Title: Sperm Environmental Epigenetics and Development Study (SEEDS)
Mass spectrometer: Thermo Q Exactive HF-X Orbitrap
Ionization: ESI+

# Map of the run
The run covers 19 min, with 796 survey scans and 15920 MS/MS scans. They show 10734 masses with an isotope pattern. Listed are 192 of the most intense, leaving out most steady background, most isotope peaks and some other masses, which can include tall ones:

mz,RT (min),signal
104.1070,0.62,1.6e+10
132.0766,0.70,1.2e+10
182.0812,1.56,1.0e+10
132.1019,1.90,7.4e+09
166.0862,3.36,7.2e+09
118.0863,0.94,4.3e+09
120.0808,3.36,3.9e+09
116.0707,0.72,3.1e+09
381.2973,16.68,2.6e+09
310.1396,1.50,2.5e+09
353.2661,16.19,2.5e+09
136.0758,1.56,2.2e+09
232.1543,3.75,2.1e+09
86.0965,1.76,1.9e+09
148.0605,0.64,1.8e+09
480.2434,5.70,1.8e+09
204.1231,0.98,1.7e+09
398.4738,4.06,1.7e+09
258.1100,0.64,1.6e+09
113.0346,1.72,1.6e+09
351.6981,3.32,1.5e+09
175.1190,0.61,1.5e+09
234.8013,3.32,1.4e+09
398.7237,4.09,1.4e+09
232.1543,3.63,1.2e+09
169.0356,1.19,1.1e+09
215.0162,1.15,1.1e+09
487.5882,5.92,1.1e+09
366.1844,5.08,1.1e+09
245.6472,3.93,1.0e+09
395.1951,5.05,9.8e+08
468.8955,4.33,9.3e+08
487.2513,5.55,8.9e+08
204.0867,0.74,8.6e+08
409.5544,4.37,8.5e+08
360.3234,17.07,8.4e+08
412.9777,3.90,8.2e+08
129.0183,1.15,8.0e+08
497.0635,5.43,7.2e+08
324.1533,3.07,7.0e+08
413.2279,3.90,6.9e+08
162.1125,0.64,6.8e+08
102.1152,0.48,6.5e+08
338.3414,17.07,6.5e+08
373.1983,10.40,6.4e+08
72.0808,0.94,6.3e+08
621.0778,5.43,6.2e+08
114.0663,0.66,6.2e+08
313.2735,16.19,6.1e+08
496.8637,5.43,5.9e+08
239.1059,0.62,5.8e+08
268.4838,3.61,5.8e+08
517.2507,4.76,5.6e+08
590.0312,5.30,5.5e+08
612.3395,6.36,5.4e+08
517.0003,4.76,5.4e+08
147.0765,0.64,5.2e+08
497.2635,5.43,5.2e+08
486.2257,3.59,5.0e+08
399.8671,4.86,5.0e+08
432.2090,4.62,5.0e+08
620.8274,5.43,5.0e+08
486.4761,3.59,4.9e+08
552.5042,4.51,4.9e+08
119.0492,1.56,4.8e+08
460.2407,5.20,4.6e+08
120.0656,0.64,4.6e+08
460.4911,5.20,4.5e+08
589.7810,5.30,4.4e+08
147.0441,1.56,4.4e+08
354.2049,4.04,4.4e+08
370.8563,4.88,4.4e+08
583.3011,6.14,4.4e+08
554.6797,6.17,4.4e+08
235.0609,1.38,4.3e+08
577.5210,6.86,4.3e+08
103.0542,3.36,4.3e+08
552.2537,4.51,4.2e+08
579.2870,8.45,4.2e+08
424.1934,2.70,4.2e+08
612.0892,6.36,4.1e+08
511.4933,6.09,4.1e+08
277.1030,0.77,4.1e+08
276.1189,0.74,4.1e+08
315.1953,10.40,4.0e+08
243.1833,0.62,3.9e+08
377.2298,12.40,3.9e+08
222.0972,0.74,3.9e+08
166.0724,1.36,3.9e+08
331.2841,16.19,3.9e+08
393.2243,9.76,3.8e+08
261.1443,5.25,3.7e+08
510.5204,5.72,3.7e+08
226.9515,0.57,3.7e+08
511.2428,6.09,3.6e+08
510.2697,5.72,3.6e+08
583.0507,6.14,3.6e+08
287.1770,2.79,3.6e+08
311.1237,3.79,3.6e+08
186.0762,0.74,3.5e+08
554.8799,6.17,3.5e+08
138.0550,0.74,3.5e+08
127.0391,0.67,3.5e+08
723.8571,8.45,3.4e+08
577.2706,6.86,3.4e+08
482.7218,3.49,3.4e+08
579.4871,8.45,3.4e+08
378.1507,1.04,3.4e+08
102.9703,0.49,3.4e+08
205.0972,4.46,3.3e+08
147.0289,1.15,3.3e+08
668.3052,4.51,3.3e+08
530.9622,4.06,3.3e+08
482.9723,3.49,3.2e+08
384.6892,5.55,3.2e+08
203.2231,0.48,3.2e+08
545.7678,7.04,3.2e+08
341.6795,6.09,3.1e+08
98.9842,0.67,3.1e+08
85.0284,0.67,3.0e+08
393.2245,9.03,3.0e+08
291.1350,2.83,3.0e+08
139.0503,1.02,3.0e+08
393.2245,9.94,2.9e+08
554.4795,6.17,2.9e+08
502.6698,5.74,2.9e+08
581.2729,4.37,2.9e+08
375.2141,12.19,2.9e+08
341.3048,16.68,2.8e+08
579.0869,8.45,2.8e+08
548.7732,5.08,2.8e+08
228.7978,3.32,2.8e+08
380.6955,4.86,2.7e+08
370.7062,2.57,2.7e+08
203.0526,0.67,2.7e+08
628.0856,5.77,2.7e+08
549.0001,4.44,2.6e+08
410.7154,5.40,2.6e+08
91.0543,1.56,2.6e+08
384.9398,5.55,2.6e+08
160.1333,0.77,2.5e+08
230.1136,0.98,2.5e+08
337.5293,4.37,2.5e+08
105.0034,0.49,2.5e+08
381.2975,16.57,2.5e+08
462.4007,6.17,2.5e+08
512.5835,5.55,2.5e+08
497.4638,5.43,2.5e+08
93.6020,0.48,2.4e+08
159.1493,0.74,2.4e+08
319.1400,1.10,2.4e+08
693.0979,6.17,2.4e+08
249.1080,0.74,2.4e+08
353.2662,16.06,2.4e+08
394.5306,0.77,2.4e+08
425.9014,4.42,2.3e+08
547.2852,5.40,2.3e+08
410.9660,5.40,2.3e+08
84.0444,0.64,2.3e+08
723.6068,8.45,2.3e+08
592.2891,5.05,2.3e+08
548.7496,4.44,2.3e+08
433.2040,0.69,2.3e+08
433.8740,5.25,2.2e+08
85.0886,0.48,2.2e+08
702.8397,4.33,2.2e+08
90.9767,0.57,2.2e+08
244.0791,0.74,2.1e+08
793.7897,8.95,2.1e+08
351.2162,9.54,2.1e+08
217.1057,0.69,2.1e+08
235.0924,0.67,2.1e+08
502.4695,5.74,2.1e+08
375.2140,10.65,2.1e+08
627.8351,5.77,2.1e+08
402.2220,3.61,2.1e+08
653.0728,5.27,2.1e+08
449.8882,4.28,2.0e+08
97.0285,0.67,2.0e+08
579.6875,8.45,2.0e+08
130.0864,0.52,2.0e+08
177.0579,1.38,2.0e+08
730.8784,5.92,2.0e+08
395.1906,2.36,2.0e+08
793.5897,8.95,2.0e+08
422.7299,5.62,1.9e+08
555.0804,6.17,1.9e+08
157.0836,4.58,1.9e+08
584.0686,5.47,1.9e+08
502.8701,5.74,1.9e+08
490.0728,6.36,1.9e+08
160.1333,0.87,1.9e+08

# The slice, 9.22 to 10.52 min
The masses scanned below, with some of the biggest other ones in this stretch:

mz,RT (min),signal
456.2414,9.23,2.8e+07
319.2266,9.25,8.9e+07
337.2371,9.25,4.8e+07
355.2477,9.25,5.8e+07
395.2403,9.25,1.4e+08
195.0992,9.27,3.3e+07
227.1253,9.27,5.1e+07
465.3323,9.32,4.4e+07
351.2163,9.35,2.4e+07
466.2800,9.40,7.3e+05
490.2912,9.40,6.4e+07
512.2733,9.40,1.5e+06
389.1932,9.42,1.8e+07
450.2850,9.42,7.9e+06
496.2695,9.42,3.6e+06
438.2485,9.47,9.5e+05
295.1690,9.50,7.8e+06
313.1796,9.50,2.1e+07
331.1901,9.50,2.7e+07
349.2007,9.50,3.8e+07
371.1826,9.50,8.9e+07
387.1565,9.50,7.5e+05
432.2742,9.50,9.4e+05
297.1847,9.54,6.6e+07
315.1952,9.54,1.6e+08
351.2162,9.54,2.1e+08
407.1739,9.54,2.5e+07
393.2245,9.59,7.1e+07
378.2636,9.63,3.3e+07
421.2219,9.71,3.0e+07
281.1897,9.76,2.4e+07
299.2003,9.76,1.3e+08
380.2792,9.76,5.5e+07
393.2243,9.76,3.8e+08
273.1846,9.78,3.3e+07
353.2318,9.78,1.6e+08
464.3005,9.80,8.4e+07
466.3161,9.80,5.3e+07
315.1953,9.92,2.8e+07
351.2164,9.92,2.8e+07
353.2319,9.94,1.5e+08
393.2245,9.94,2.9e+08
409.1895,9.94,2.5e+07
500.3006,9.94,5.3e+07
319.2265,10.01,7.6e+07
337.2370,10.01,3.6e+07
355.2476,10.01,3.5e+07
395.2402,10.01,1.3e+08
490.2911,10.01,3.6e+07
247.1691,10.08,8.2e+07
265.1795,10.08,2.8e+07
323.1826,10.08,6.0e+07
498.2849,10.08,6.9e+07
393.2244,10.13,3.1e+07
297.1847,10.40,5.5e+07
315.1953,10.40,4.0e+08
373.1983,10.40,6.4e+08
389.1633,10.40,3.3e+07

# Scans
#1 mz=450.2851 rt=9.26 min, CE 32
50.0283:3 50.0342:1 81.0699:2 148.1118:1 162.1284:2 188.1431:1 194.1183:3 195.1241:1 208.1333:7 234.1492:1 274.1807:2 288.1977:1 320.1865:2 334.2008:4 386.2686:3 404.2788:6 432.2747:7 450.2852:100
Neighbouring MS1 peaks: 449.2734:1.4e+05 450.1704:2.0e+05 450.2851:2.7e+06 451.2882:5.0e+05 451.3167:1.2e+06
Ion formula C25H40NO6+; adduct and structure open.
Fragment ions: 81.0699: C6H9+; 148.1118: C10H14N+; 162.1284: C11H16N+; 188.1431: C13H18N+; 194.1183: C11H16NO2+; 208.1333: C12H18NO2+; 234.1492: C14H20NO2+; 274.1807: C17H24NO2+; 320.1865: C18H26NO4+; 334.2008: C19H28NO4+; 386.2686: C24H36NO3+; 404.2788: C24H38NO4+; 432.2747: C25H38NO5+; 450.2852: precursor

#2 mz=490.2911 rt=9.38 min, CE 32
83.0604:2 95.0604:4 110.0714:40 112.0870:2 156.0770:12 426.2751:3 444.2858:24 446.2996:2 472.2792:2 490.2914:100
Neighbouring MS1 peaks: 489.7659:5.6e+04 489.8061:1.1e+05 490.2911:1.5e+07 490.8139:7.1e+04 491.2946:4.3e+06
C26H40N3O6+; most likely C26H39N3O6 as [M+H]+. No structure assigned.
Fragment ions: 83.0604: C4H7N2+; 95.0604: C5H7N2+; 110.0714: C5H8N3+; 112.0870: C5H10N3+; 156.0770: C6H10N3O2+; 426.2751: C25H36N3O3+; 444.2858: C25H38N3O4+; 490.2914: precursor
Ranked candidates for C26H39N3O6 [M+H]+: O=C(CCCCCCC1C(=O)C=CC1C=CC(O)CCCCCO)NC(Cc1cnc[nH]1)C(=O)O (in silico) (0.09); CCCCCC(O)C=CC1C(O)CC(=O)C1CC=CCCCC(=O)NC(Cc1cnc[nH]1)C(=O)O (in silico) (0.04); not listed (0.87)

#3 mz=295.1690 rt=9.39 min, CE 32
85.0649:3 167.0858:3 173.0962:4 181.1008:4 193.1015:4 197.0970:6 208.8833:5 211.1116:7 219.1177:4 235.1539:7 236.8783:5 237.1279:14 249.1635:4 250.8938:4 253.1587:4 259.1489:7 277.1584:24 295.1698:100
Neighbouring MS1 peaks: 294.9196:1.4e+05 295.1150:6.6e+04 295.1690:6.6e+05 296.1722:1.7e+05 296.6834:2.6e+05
Best ion formula, uncertain: C20H23O2+.
Fragment ions: 85.0649: C5H9O+; 167.0858: C13H11+; 173.0962: C12H13O+; 181.1008: C14H13+; 193.1015: C15H13+; 197.0970: C14H13O+; 211.1116: C15H15O+; 219.1177: C17H15+; 237.1279: C17H17O+; 249.1635: C19H21+; 253.1587: C18H21O+; 259.1489: C20H19+; 277.1584: C20H21O+; 295.1698: precursor

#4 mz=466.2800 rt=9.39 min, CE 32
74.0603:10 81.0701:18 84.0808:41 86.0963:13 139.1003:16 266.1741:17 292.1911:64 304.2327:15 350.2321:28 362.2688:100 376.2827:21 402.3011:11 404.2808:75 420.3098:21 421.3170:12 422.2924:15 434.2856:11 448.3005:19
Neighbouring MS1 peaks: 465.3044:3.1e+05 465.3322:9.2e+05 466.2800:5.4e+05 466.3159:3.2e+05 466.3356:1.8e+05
Best ion formula, uncertain: C25H40NO7+. The spectrum may be mixed.
Fragment ions: 74.0603: C3H8NO+; 81.0701: C6H9+; 84.0808: C5H10N+; 86.0963: C5H12N+; 292.1911: C17H26NO3+; 350.2321: C20H32NO4+; 362.2688: C22H36NO3+; 404.2808: C24H38NO4+

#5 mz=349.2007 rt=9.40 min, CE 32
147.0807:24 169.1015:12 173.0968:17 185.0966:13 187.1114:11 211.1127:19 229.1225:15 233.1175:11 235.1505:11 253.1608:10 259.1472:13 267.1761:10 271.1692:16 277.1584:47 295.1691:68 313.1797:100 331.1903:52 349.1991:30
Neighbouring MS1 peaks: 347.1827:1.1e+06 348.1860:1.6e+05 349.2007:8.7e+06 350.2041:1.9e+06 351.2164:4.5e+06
C20H29O5+; most likely C20H28O5 as [M+H]+. No structure assigned.
Fragment ions: 147.0807: C10H11O+; 169.1015: C13H13+; 173.0968: C12H13O+; 185.0966: C13H13O+; 187.1114: C13H15O+; 229.1225: C15H17O2+; 233.1175: C14H17O3+; 271.1692: C18H23O2+; 277.1584: C20H21O+; 295.1691: C20H23O2+; 313.1797: C20H25O3+; 331.1903: C20H27O4+; 349.1991: precursor

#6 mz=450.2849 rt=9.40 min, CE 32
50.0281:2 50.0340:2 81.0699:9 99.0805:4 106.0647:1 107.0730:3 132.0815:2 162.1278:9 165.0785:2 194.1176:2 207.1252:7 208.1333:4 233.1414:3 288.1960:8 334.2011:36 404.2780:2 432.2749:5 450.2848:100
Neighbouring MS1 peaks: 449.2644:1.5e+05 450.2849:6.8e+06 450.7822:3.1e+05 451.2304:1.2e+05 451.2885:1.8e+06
Best ion formula, uncertain: C25H40NO6+.
Fragment ions: 81.0699: C6H9+; 99.0805: C6H11O+; 132.0815: C9H10N+; 162.1278: C11H16N+; 194.1176: C11H16NO2+; 207.1252: C12H17NO2+•; 208.1333: C12H18NO2+; 288.1960: C18H26NO2+; 334.2011: C19H28NO4+; 432.2749: C25H38NO5+; 450.2848: precursor

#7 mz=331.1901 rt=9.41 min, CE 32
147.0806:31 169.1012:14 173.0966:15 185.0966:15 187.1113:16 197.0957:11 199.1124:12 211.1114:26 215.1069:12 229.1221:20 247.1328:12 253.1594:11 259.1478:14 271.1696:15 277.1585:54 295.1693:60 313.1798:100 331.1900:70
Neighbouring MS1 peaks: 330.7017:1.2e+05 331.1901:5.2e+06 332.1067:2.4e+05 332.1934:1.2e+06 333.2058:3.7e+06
Elutes with scan 5, and the two masses fit one molecule, C20H28O5, as [M+H]+ there and [M+H-H2O]+ here. The ion is then C20H27O4+.
Fragment ions: 147.0806: C10H11O+; 169.1012: C13H13+; 173.0966: C12H13O+; 185.0966: C13H13O+; 187.1113: C13H15O+; 197.0957: C14H13O+; 199.1124: C14H15O+; 211.1114: C15H15O+; 229.1221: C15H17O2+; 253.1594: C18H21O+; 277.1585: C20H21O+; 295.1693: C20H23O2+; 313.1798: C20H25O3+; 331.1900: precursor

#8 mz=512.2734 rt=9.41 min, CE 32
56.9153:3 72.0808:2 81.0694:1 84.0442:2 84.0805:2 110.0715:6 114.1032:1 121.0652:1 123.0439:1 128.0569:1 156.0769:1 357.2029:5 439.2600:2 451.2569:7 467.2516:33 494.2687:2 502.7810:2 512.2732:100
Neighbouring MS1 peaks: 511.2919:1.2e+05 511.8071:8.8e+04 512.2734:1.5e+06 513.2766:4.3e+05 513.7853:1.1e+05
Comes out with scan 2, and the two masses fit one molecule, C26H39N3O6, as [M+H]+ there and [M+Na]+ here. The ion is then C26H39N3NaO6+.
Fragment ions: 72.0808: C4H10N+; 84.0442: C4H6NO+; 84.0805: C5H10N+; 110.0715: C5H8N3+; 114.1032: C5H12N3+; 439.2600: C26H35N2O4+; 451.2569: C25H36N2NaO4+; 467.2516: C25H36N2NaO5+; 512.2732: precursor

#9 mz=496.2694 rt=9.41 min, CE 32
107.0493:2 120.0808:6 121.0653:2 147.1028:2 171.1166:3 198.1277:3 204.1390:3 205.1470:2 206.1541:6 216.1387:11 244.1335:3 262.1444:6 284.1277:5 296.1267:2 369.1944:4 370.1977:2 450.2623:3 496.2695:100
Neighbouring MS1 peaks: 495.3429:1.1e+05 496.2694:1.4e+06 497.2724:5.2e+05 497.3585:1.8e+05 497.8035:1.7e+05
Best ion formula, uncertain: C29H38NO6+.
Fragment ions: 107.0493: C7H7O+; 120.0808: C8H10N+; 121.0653: C8H9O+; 171.1166: C13H15+; 198.1277: C14H16N+; 204.1390: C13H18NO+; 205.1470: C13H19NO+•; 206.1541: C13H20NO+; 216.1387: C14H18NO+; 244.1335: C15H18NO2+; 262.1444: C15H20NO3+; 284.1277: C17H18NO3+; 296.1267: C15H20O6+•; 369.1944: C22H27NO4+•; 496.2695: precursor

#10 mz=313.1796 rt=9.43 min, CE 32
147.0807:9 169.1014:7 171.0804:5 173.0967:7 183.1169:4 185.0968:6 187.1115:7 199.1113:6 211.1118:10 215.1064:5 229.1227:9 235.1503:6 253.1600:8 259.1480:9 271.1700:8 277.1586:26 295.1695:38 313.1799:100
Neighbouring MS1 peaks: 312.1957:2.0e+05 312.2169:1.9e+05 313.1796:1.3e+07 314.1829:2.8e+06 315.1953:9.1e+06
Comes out with scan 5, and together they fit one molecule, C20H28O5, as [M+H]+ there and [M+H-2H2O]+ here. That would make the ion C20H25O3+.
Fragment ions: 147.0807: C10H11O+; 169.1014: C13H13+; 171.0804: C12H11O+; 173.0967: C12H13O+; 183.1169: C14H15+; 185.0968: C13H13O+; 187.1115: C13H15O+; 199.1113: C14H15O+; 211.1118: C15H15O+; 215.1064: C14H15O2+; 229.1227: C15H17O2+; 259.1480: C20H19+; 271.1700: C18H23O2+; 277.1586: C20H21O+; 295.1695: C20H23O2+; 313.1799: precursor

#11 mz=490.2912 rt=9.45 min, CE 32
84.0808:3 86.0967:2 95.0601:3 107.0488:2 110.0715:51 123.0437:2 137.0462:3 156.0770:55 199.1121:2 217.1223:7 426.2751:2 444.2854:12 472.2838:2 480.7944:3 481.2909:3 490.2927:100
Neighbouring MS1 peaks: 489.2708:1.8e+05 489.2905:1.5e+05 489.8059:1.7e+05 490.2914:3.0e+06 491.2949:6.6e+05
Ion formula C26H40N3O6+; adduct and structure open.
Fragment ions: 84.0808: C5H10N+; 95.0601: C5H7N2+; 110.0715: C5H8N3+; 156.0770: C6H10N3O2+; 217.1223: C14H17O2+; 426.2751: C25H36N3O3+; 444.2854: C25H38N3O4+; 490.2927: precursor
Ranked candidates for C26H39N3O6 [M+H]+: O=C(CCCCCCC1C(=O)C=CC1C=CC(O)CCCCCO)NC(Cc1cnc[nH]1)C(=O)O (in silico) (0.13); CCCCCC(O)C=CC1C(=O)CC(=O)C1CCCCCCC(=O)NC(Cc1cnc[nH]1)C(=O)O (in silico) (0.05); CCCCCC(O)C=CC1C2CC(OO2)C1CC=CCCCC(=O)NC(Cc1cnc[nH]1)C(=O)O (in silico) (0.03); not listed (0.79)

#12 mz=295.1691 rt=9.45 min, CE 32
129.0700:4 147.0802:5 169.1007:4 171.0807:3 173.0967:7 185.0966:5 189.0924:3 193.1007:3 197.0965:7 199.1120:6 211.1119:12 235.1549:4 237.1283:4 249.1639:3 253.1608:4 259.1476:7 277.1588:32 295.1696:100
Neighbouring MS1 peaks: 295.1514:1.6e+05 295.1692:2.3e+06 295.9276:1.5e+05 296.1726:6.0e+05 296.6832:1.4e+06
Appears at about the same time as scan 5, whose fragments include this mass, so it may be a piece formed before the scan. Going by this scan only: Ion formula C20H23O2+; adduct and structure open.
Fragment ions: 129.0700: C10H9+; 147.0802: C10H11O+; 169.1007: C13H13+; 171.0807: C12H11O+; 173.0967: C12H13O+; 185.0966: C13H13O+; 193.1007: C15H13+; 197.0965: C14H13O+; 199.1120: C14H15O+; 211.1119: C15H15O+; 237.1283: C17H17O+; 249.1639: C19H21+; 259.1476: C20H19+; 277.1588: C20H21O+; 295.1696: precursor

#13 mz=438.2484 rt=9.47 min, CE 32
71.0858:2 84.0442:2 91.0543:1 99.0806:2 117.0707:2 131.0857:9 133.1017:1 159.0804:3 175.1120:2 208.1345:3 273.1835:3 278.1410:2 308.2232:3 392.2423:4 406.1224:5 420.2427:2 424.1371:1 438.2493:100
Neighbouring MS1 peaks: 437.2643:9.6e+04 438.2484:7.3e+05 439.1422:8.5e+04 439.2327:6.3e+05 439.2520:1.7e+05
C23H36NO7+; most likely C23H35NO7 as [M+H]+. No structure assigned.
Fragment ions: 71.0858: C5H11+; 84.0442: C4H6NO+; 91.0543: C7H7+; 99.0806: C6H11O+; 117.0707: C9H9+; 131.0857: C10H11+; 133.1017: C10H13+; 159.0804: C11H11O+; 175.1120: C12H15O+; 308.2232: C18H30NO3+; 392.2423: C22H34NO5+; 438.2493: precursor

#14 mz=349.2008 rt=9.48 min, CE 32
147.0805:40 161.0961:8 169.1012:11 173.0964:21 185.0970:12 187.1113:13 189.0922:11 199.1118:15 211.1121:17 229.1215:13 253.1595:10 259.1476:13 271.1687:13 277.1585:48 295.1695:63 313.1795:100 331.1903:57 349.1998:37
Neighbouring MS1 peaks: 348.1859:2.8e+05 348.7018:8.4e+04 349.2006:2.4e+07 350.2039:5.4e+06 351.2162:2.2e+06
Ion formula C20H29O5+; adduct and structure open.
Fragment ions: 147.0805: C10H11O+; 161.0961: C11H13O+; 169.1012: C13H13+; 173.0964: C12H13O+; 185.0970: C13H13O+; 187.1113: C13H15O+; 199.1118: C14H15O+; 253.1595: C18H21O+; 259.1476: C20H19+; 271.1687: C18H23O2+; 277.1585: C20H21O+; 295.1695: C20H23O2+; 313.1795: C20H25O3+; 331.1903: C20H27O4+; 349.1998: precursor

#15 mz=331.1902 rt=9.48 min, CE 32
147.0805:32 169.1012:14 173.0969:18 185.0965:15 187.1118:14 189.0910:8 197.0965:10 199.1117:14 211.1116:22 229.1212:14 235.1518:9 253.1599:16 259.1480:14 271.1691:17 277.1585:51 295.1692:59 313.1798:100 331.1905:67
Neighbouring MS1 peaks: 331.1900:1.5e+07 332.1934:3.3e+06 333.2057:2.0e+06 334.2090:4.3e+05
Comes out with scan 5, and the two masses fit one molecule, C20H28O5, as [M+H]+ there and [M+H-H2O]+ here. So this ion is probably C20H27O4+.
Fragment ions: 147.0805: C10H11O+; 169.1012: C13H13+; 173.0969: C12H13O+; 185.0965: C13H13O+; 187.1118: C13H15O+; 197.0965: C14H13O+; 199.1117: C14H15O+; 211.1116: C15H15O+; 253.1599: C18H21O+; 277.1585: C20H21O+; 295.1692: C20H23O2+; 313.1798: C20H25O3+; 331.1905: precursor

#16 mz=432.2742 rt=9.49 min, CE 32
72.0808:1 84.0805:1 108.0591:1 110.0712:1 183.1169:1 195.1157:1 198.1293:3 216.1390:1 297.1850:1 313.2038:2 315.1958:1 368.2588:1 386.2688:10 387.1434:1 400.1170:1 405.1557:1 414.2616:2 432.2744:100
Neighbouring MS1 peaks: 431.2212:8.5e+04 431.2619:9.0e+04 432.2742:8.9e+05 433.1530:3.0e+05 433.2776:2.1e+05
Best ion formula, uncertain: C25H38NO5+.
Fragment ions: 72.0808: C4H10N+; 84.0805: C5H10N+; 183.1169: C14H15+; 216.1390: C14H18NO+; 297.1850: C20H25O2+; 313.2038: C20H27NO2+•; 315.1958: C20H27O3+; 368.2588: C24H34NO2+; 386.2688: C24H36NO3+; 432.2744: precursor

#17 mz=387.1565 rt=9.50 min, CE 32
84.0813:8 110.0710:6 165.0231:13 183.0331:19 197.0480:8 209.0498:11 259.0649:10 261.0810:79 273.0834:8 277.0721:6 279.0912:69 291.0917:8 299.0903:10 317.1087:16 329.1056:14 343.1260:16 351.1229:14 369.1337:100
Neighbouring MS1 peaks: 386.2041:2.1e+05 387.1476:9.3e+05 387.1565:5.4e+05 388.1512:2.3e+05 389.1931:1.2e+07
Appears at about the same time as scan 5, and the two masses fit one molecule, C20H28O5, as [M+H]+ there and [M+K]+ here. Going by this scan only: Fragments with one fitting formula: 110.0710 C5H8N3+, 84.0813 C5H10N+. The spectrum may be mixed.

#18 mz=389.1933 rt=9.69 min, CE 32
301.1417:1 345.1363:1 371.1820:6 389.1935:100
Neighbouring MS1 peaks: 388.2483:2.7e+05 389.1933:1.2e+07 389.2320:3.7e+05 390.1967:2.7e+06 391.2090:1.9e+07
C20H30NaO6+; most likely C20H30O6 as [M+Na]+. No structure assigned.
Fragment ions: 301.1417: C16H22NaO4+; 371.1820: C20H28NaO5+; 389.1935: precursor

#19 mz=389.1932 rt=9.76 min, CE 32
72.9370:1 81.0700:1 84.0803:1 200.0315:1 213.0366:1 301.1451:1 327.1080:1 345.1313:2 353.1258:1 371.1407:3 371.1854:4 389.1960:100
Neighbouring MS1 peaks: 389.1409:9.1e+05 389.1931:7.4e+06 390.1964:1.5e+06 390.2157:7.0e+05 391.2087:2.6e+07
Fragments with one fitting formula: 84.0803 C5H10N+, 81.0700 C6H9+. Often a marker: 84.0803 (lysine or pipecolate immonium); isomers are possible.

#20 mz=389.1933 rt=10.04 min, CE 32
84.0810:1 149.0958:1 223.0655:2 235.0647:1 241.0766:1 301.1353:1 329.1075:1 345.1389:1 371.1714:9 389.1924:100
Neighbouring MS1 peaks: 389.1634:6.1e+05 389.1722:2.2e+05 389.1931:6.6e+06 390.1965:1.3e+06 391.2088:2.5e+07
Best ion formula, uncertain: C20H30NaO6+. Another ion of the same compound would help confirm this.

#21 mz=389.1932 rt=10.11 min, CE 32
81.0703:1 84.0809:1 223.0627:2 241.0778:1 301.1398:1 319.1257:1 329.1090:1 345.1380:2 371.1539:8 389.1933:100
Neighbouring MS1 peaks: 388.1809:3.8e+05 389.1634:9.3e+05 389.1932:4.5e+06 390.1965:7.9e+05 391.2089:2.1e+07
Best ion formula, uncertain: C20H30NaO6+. A better scan would help confirm this.

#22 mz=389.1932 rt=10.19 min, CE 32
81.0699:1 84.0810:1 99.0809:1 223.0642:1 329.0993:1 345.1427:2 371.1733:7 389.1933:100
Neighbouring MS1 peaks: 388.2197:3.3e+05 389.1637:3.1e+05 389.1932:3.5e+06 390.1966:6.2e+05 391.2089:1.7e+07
Fragments with one fitting formula: 99.0809 C6H11O+, 84.0810 C5H10N+, 81.0699 C6H9+. Often a marker: 84.0810 (lysine or pipecolate immonium); isomers are possible.

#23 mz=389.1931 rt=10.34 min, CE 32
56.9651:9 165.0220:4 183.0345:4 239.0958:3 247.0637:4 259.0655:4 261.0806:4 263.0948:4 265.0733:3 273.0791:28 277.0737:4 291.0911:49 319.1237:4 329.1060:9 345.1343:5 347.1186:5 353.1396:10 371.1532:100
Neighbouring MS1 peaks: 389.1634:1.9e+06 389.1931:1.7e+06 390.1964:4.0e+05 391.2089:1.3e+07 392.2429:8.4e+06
Best ion formula, uncertain: C20H30NaO6+. A better scan would help confirm this. The spectrum may be mixed.

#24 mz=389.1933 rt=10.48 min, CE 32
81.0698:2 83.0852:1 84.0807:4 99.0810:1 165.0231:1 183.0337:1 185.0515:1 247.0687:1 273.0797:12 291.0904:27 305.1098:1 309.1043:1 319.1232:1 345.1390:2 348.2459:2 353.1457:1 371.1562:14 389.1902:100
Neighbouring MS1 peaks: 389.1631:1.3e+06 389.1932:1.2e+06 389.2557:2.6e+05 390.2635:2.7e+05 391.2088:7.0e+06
Fragments with one fitting formula: 84.0807 C5H10N+, 81.0698 C6H9+. The spectrum may be mixed.

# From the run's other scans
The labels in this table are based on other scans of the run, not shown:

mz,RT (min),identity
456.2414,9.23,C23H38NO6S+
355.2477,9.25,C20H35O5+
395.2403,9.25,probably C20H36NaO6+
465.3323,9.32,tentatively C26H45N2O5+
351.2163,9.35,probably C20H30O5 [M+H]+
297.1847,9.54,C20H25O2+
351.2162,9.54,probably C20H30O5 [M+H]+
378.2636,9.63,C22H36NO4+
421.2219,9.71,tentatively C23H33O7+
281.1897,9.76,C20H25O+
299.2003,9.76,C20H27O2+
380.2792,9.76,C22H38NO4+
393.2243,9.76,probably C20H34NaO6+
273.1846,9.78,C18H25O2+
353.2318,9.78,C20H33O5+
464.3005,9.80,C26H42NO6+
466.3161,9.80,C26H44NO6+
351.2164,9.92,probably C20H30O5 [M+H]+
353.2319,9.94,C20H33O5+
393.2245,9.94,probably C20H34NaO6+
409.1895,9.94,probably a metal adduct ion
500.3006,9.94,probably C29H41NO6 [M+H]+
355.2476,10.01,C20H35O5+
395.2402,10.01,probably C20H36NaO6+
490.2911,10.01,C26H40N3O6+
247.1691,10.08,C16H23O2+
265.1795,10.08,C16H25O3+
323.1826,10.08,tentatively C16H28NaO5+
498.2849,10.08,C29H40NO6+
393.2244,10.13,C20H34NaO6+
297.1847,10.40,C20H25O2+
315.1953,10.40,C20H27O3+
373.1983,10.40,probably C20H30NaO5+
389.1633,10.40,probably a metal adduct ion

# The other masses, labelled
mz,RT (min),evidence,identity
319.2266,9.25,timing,probably [M+H-2H2O]+ of the molecule that gives 355.2477 (C20H34O5)
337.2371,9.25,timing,probably [M+H-H2O]+ of the molecule that gives 355.2477 (C20H34O5)
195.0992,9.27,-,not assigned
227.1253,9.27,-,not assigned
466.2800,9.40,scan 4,tentatively C25H40NO7+ (the spectrum may be mixed)
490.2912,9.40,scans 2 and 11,probably C26H39N3O6 [M+H]+
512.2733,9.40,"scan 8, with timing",probably [M+Na]+ of the molecule that gives 490.2912 (C26H39N3O6)
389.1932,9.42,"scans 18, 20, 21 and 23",probably C20H30O6 [M+Na]+
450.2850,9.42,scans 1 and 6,C25H40NO6+
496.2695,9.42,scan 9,tentatively C29H38NO6+
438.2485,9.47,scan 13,probably C23H35NO7 [M+H]+
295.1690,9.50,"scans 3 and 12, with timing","C20H23O2+, probably an in-source fragment of the molecule that gives 349.2007 (C20H28O5)"
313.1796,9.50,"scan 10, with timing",probably [M+H-2H2O]+ of the molecule that gives 349.2007 (C20H28O5)
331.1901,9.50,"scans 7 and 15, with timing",probably [M+H-H2O]+ of the molecule that gives 349.2007 (C20H28O5)
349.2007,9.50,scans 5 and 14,probably C20H28O5 [M+H]+
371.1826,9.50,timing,probably [M+Na]+ of the molecule that gives 349.2007 (C20H28O5)
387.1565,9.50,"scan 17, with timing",probably [M+K]+ of the molecule that gives 349.2007 (C20H28O5)
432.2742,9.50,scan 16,tentatively C25H38NO5+
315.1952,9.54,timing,probably [M+H-2H2O]+ of the molecule that gives 351.2162 (C20H30O5)
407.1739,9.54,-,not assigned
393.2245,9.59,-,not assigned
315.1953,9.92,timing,probably [M+H-2H2O]+ of the molecule that gives 351.2164 (C20H30O5)
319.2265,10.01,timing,probably [M+H-2H2O]+ of the molecule that gives 355.2476 (C20H34O5)
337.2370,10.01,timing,probably [M+H-H2O]+ of the molecule that gives 355.2476 (C20H34O5)

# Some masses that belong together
- At 9.25 min, 3 masses probably come from one molecule, C20H34O5: 355.2477 [M+H]+, 337.2371 [M+H-H2O]+ and 319.2266 [M+H-2H2O]+.
- At 9.40 min, 2 masses probably come from one molecule, C26H39N3O6: 490.2912 [M+H]+ and 512.2733 [M+Na]+.
- At 9.50 min, 6 masses probably come from one molecule, C20H28O5: 349.2007 [M+H]+, 371.1826 [M+Na]+, 387.1565 [M+K]+, 331.1901 [M+H-H2O]+, 313.1796 [M+H-2H2O]+ and 295.1690 fragment.
- At 9.54 min, 2 masses probably come from one molecule, C20H30O5: 351.2162 [M+H]+ and 315.1952 [M+H-2H2O]+.
- At 9.92 min, 2 masses probably come from one molecule, C20H30O5: 351.2164 [M+H]+ and 315.1953 [M+H-2H2O]+.
- At 10.01 min, 3 masses probably come from one molecule, C20H34O5: 355.2476 [M+H]+, 337.2370 [M+H-H2O]+ and 319.2265 [M+H-2H2O]+.